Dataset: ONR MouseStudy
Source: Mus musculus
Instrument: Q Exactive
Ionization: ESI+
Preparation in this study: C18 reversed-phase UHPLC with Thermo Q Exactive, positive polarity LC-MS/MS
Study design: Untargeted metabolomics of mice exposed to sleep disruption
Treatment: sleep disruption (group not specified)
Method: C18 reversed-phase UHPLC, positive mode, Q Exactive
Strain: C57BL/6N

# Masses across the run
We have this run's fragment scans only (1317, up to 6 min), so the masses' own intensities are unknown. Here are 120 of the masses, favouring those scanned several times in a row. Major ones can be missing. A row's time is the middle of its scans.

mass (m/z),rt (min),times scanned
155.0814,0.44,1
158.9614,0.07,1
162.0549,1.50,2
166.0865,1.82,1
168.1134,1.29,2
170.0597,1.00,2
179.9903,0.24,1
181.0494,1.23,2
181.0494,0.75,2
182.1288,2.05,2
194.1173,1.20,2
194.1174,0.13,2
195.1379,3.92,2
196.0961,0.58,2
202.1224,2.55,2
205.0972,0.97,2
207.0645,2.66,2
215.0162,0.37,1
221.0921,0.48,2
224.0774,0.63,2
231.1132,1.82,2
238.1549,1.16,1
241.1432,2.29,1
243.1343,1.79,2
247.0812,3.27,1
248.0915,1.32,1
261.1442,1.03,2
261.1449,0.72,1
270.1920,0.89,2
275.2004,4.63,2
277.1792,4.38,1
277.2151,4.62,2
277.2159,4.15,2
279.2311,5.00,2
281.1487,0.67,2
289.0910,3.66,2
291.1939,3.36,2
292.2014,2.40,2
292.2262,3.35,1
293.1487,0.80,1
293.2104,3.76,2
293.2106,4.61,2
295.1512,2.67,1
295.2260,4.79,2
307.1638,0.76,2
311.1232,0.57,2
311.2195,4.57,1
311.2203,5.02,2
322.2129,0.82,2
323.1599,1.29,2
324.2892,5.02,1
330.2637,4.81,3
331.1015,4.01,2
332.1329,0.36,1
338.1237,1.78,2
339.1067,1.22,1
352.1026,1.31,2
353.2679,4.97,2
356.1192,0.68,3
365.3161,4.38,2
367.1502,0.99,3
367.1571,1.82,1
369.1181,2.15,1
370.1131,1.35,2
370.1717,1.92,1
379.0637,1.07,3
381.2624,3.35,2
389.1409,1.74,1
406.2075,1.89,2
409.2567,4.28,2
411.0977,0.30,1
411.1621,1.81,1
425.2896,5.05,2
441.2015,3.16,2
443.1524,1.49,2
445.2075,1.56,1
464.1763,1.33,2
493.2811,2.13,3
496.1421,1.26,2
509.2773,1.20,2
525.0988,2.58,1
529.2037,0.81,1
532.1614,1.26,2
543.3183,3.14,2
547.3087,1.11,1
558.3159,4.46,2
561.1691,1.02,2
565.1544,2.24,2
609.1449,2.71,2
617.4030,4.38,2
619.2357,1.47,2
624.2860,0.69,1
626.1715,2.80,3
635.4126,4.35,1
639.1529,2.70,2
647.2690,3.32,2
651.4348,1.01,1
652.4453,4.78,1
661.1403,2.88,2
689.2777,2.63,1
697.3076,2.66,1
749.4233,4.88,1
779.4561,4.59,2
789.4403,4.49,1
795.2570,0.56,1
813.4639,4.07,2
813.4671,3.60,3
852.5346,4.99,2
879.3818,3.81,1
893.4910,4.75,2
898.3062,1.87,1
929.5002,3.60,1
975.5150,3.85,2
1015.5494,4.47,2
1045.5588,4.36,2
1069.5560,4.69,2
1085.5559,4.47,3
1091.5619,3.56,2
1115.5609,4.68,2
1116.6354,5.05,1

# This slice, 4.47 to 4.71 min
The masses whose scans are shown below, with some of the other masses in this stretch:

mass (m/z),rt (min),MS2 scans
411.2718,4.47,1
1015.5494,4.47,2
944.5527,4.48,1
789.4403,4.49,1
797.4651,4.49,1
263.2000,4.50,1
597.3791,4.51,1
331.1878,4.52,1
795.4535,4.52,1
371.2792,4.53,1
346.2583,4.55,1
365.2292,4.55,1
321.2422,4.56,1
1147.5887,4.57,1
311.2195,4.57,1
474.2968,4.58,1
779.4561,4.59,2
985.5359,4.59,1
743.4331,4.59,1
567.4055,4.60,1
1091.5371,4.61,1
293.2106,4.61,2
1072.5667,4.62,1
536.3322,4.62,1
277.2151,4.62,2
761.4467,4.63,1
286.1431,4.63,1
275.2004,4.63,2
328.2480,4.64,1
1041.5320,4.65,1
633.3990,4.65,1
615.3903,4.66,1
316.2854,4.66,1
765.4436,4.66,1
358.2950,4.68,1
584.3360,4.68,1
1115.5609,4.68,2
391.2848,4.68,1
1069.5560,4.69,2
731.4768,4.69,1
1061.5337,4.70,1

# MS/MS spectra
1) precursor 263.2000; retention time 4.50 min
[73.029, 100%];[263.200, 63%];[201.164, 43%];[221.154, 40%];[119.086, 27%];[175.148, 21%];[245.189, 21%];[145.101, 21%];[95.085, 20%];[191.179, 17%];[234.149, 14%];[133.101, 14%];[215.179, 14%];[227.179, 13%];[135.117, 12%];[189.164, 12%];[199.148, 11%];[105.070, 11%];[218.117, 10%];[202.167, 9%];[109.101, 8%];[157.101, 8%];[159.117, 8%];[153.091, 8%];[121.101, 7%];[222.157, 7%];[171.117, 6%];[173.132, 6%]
Ion formula C17H27O2+; adduct and structure open.

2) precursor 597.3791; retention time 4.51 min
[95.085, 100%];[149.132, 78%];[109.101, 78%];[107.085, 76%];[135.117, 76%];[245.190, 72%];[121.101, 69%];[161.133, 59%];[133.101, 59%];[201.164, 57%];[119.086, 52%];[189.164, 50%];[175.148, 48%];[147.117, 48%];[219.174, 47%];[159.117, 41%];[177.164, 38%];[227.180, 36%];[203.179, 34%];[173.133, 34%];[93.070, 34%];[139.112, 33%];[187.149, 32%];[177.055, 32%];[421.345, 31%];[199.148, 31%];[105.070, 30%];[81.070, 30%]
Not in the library, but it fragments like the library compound (CC(=O)OCC1(C)C(OC(C)=O)CCC2(C)CC3CCC4=C(CC(=O)C5C4(C)CCC(OC(C)=O)C5(C)C)CC3(C)CC21) offset by -2.0157 = -H2. So [M+H]+ of C36H52O7. Suggests two fewer hydrogens (one more ring or double bond). The link is tentative.

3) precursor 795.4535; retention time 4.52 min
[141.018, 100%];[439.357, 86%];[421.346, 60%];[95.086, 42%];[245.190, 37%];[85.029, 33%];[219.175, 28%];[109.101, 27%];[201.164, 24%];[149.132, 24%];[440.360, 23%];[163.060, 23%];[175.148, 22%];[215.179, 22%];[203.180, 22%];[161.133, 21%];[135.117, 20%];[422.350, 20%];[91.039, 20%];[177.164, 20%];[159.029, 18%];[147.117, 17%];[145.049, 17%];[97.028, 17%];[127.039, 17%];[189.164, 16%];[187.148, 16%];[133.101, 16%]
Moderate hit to Olean-12-en-28-oic acid, 3-[(3-O-beta-D-glucopyranosyl-beta-D-glucopyranuronosyl)oxy]-, (3beta)-, CC1(C)CCC2(C(=O)O)CCC3(C)C(=CCC4C5(C)CCC(OC6OC(C(=O)O)C(O)C(OC7OC(CO)C(O)C(O)C7O)C6O)C(C)(C)C5CCC43C)C2C1; C42H66O14 as [M+H]+. The formula is firmer than the structure. Could also be Wedelin (CC1(C)CCC2(C(=O)OC3OC(CO)C(O)C(O)C3O)CCC3(C)C(=CCC4C5(C)CCC(OC6OC(C(=O)O)C(O)C(O)C6O)C(C)(C)C5CCC43C)C2C1). (Lipids and lipid-like molecules / Prenol lipids)

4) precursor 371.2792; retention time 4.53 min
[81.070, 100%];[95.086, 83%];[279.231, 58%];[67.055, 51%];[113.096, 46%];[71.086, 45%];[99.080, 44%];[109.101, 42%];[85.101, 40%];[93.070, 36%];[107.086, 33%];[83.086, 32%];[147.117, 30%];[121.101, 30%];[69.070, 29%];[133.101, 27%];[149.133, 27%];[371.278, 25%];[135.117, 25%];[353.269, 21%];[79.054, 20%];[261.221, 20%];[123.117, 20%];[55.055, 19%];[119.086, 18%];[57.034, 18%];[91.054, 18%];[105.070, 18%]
Mass differences fit H2O to 353.269. Ion C21H39O5+, likely [M+H]+ of C21H38O5; structure open.

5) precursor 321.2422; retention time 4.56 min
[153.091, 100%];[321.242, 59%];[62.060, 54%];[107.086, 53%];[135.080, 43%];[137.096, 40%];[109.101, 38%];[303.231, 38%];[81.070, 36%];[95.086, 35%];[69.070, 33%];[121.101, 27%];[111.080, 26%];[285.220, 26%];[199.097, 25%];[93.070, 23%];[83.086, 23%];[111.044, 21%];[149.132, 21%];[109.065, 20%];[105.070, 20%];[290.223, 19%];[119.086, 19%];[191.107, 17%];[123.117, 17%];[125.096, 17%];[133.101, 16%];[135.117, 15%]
Ion formula C20H33O3+; adduct and structure open.

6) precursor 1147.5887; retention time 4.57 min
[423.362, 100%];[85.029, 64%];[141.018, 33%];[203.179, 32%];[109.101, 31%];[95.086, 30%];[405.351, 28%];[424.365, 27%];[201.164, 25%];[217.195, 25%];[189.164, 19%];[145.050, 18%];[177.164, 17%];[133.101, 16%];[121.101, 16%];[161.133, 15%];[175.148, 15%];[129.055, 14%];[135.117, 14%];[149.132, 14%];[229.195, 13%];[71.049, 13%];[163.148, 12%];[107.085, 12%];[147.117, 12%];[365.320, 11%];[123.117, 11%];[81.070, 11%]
Ion formula C56H91O24+; adduct and structure open. Likely class: Prenol lipids.

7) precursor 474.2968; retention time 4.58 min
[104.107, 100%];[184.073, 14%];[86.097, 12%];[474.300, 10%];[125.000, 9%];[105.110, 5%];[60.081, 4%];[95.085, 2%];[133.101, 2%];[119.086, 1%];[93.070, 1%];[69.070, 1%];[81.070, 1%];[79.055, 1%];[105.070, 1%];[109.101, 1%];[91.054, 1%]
Ion formula probably C24H45NO6P+.

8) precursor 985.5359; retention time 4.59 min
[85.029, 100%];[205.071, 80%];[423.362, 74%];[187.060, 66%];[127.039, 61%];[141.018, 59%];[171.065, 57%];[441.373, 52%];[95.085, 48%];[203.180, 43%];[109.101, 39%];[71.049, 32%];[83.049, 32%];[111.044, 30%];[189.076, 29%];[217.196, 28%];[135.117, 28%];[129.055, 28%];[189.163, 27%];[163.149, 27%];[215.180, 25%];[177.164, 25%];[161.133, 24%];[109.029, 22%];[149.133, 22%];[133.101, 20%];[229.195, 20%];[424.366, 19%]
[M+H]+ of C50H80O19; a weak lead is CC(=O)OC1CC(C)(C)CC2C3=CCC4C5(C)CCC(OC6OC(C(=O)O)C(O)C(O)C6OC6OC(CO)C(O)C(O)C6OC6OC(C)C(O)C(O)C6O)C(C)(CO)C5CCC4(C)C3(C)CCC12C or something close to it.

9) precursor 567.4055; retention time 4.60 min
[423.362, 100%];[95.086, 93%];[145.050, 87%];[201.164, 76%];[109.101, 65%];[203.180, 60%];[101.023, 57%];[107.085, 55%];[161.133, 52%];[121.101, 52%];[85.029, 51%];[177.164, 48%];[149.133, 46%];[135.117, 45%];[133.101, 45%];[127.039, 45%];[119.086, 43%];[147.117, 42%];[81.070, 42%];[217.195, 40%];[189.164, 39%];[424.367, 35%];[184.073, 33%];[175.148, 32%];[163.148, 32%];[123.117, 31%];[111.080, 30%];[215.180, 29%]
Low-mass fragments fit 161.133 C12H17+, 109.101 C8H13+, 107.085 C8H11+, 101.023 C4H5O3+, 95.086 C7H11+. No confident formula. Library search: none.

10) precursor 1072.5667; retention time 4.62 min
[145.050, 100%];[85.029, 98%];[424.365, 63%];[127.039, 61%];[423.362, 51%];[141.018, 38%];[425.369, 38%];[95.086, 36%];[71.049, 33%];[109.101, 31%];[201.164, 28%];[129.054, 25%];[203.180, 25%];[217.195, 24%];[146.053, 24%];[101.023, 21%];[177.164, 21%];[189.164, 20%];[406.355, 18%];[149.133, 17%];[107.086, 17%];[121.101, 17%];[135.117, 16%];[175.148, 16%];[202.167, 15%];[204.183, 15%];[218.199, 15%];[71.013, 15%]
Ion formula probably C53H86NO21+.
Ranked candidates for C53H82O21 [M+NH4]+:
- CC1=C(O)C(=O)CC(OC2CC(C)(C)CC3C4=CCC5C6(C)CCC(OC7OC(C(=O)O)C(O)C(O)C7OC7OCC(O)C(O)C7OC7OC(CO)C(O)C(O)C7O)C(C)(CO)C6CCC5(C)C4(C)CCC23C)O1: 0.15
- CC=C(C)C(=O)OC1C(OC(C)=O)C2(CO)C(O)CC3(C)C(=CCC4C5(C)CCC(OC6OC(C(=O)O)C(OC7OCC(O)C(O)C7O)C(O)C6OC6OCC(O)C(O)C6O)C(C)(C)C5CCC43C)C2CC1(C)C: 0.05
- other: 0.80

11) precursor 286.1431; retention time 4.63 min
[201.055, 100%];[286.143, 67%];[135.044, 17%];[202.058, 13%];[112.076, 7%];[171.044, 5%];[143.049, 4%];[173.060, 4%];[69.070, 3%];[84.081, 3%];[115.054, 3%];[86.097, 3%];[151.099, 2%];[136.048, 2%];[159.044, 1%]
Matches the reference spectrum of Piperine. Formula C17H19NO3, ion [M+H]+, structure O=C(C=CC=Cc1ccc2c(c1)OCO2)N1CCCCC1. Belongs to Alkaloids and derivatives.

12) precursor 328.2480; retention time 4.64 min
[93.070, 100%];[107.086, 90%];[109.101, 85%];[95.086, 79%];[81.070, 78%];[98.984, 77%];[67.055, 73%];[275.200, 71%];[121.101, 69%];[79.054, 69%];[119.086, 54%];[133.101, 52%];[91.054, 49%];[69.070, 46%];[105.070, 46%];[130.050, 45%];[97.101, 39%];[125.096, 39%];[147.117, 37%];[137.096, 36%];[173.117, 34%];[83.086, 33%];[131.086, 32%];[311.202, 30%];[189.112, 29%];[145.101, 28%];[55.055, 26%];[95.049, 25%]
Ion formula C18H34NO4+; adduct and structure open.

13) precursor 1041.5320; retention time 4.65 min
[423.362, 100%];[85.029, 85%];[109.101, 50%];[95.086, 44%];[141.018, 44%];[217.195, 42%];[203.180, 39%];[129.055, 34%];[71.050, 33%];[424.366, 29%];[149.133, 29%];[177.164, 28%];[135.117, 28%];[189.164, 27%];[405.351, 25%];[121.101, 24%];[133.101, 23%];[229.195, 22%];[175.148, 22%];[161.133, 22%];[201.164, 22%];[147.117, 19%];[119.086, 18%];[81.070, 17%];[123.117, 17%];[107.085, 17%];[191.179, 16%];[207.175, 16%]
Ion formula probably C52H81O21+.

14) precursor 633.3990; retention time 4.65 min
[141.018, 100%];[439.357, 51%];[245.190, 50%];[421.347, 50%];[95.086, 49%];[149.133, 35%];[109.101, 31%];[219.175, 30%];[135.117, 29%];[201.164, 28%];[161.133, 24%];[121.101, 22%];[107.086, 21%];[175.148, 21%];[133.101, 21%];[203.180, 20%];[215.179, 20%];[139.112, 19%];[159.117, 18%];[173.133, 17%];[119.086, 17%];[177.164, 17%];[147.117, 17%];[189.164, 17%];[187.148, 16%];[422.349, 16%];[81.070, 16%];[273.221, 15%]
Ion formula C36H57O9+; adduct and structure open.

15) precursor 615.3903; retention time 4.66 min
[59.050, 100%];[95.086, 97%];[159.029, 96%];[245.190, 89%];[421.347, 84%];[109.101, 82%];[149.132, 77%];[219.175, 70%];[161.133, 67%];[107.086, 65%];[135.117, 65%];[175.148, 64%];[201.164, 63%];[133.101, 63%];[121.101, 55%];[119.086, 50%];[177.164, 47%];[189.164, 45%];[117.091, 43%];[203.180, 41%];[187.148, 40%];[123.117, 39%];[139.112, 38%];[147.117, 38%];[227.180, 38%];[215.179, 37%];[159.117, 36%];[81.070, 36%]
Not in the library, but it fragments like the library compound (CC(=O)OCC1(C)C(OC(C)=O)CCC2(C)CC3CCC4C(=CC(=O)C5C(C)(C)C(OC(C)=O)CCC45C)CC3(C)CC21) offset by +15.9949 = +O. Formula C36H54O8, [M+H]+. Likely change: an extra oxygen (hydroxylated or oxidized form). The scaffold is a hypothesis.

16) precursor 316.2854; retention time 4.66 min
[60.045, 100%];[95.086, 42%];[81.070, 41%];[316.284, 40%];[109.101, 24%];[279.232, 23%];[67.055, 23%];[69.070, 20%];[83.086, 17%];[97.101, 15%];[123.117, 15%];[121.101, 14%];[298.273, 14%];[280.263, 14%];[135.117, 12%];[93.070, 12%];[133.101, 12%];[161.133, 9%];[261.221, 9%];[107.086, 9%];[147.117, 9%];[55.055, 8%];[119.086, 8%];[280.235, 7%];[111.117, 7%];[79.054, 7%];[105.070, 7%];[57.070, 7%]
Ion C18H38NO3+, likely [M+H]+ of C18H37NO3; structure open.

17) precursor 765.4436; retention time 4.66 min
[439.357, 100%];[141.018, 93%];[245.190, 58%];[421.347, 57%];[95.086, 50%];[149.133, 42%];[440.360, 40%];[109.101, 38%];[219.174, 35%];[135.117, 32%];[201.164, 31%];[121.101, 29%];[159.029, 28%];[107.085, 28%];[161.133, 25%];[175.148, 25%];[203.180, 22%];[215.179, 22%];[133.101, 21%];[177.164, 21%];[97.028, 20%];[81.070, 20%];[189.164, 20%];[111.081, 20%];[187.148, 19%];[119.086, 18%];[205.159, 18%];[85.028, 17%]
[M+H]+ of C41H64O13; a weak lead is CC1(C)CC(=O)C2(C)CCC3(C)C(=CCC4C5(C)CCC(OC6OC(C(=O)O)C(O)C(O)C6OC6OCC(O)C(O)C6O)C(C)(CO)C5CCC43C)C2C1 or something close to it.

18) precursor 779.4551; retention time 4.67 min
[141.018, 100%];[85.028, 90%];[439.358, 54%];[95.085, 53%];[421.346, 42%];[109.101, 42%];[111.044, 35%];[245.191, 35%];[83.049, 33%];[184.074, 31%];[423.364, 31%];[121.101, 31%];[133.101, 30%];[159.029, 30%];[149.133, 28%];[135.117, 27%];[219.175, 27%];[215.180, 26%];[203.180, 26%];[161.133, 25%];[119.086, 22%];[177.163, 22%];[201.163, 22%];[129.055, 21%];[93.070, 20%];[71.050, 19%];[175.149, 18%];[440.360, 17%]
Low-mass fragments fit 121.101 C9H13+, 109.101 C8H13+, 95.085 C7H11+, 85.028 C4H5O2+, 83.049 C5H7O+. No confident formula. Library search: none. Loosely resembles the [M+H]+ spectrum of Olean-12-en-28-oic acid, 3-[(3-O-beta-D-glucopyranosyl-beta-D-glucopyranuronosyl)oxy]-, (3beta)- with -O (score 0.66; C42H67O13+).

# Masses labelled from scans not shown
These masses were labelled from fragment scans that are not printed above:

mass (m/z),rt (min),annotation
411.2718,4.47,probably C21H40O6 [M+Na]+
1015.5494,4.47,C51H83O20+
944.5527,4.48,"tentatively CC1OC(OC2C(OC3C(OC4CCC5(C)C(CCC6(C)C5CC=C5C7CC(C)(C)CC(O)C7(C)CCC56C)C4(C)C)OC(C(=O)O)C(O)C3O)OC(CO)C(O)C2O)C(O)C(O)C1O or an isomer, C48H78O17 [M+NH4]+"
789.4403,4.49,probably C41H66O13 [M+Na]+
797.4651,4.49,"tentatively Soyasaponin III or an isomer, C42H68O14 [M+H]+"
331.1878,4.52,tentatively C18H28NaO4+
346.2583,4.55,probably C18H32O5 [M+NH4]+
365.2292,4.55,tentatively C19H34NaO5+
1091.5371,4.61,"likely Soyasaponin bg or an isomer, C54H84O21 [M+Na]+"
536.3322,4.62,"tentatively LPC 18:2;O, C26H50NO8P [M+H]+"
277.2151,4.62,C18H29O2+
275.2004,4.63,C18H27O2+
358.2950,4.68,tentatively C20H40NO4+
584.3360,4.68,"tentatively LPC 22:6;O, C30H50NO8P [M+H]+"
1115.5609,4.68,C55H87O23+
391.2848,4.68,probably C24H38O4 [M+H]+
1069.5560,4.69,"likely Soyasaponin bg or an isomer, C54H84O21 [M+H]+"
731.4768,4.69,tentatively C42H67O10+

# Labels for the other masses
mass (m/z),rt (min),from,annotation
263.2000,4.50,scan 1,C17H27O2+
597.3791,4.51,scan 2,probably C36H52O7 [M+H]+
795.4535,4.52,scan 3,"tentatively Olean-12-en-28-oic acid, 3-[(3-O-beta-D-glucopyranosyl-beta-D-glucopyranuronosyl)oxy]-, (3beta)- or an isomer, C42H66O14 [M+H]+"
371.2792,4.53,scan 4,probably C21H38O5 [M+H]+
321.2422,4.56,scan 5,C20H33O3+
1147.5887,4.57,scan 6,C56H91O24+
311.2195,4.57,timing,probably [M+H-H2O]+ of the molecule that gives 346.2583 (C18H32O5)
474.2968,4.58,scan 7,tentatively C24H45NO6P+
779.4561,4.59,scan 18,not assigned
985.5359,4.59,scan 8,"tentatively CC(=O)OC1CC(C)(C)CC2C3=CCC4C5(C)CCC(OC6OC(C(=O)O)C(O)C(O)C6OC6OC(CO)C(O)C(O)C6OC6OC(C)C(O)C(O)C6O)C(C)(CO)C5CCC4(C)C3(C)CCC12C or an isomer, C50H80O19 [M+H]+"
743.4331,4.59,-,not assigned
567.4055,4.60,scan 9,not assigned
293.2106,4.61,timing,probably [M+H-2H2O]+ of the molecule that gives 346.2583 (C18H32O5)
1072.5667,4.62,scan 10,tentatively C53H86NO21+
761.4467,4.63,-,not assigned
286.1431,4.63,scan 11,"putatively Piperine, C17H19NO3 [M+H]+"
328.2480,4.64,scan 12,C18H34NO4+
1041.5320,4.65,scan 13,tentatively C52H81O21+
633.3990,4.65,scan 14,C36H57O9+
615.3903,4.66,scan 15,probably C36H54O8 [M+H]+
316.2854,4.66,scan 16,probably C18H37NO3 [M+H]+
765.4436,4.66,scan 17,"tentatively CC1(C)CC(=O)C2(C)CCC3(C)C(=CCC4C5(C)CCC(OC6OC(C(=O)O)C(O)C(O)C6OC6OCC(O)C(O)C6O)C(C)(CO)C5CCC43C)C2C1 or an isomer, C41H64O13 [M+H]+"
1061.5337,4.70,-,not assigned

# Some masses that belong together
- At 4.55 min, 3 masses probably come from one molecule, C18H32O5: 346.2583 [M+NH4]+, 311.2195 [M+H-H2O]+ and 293.2106 [M+H-2H2O]+.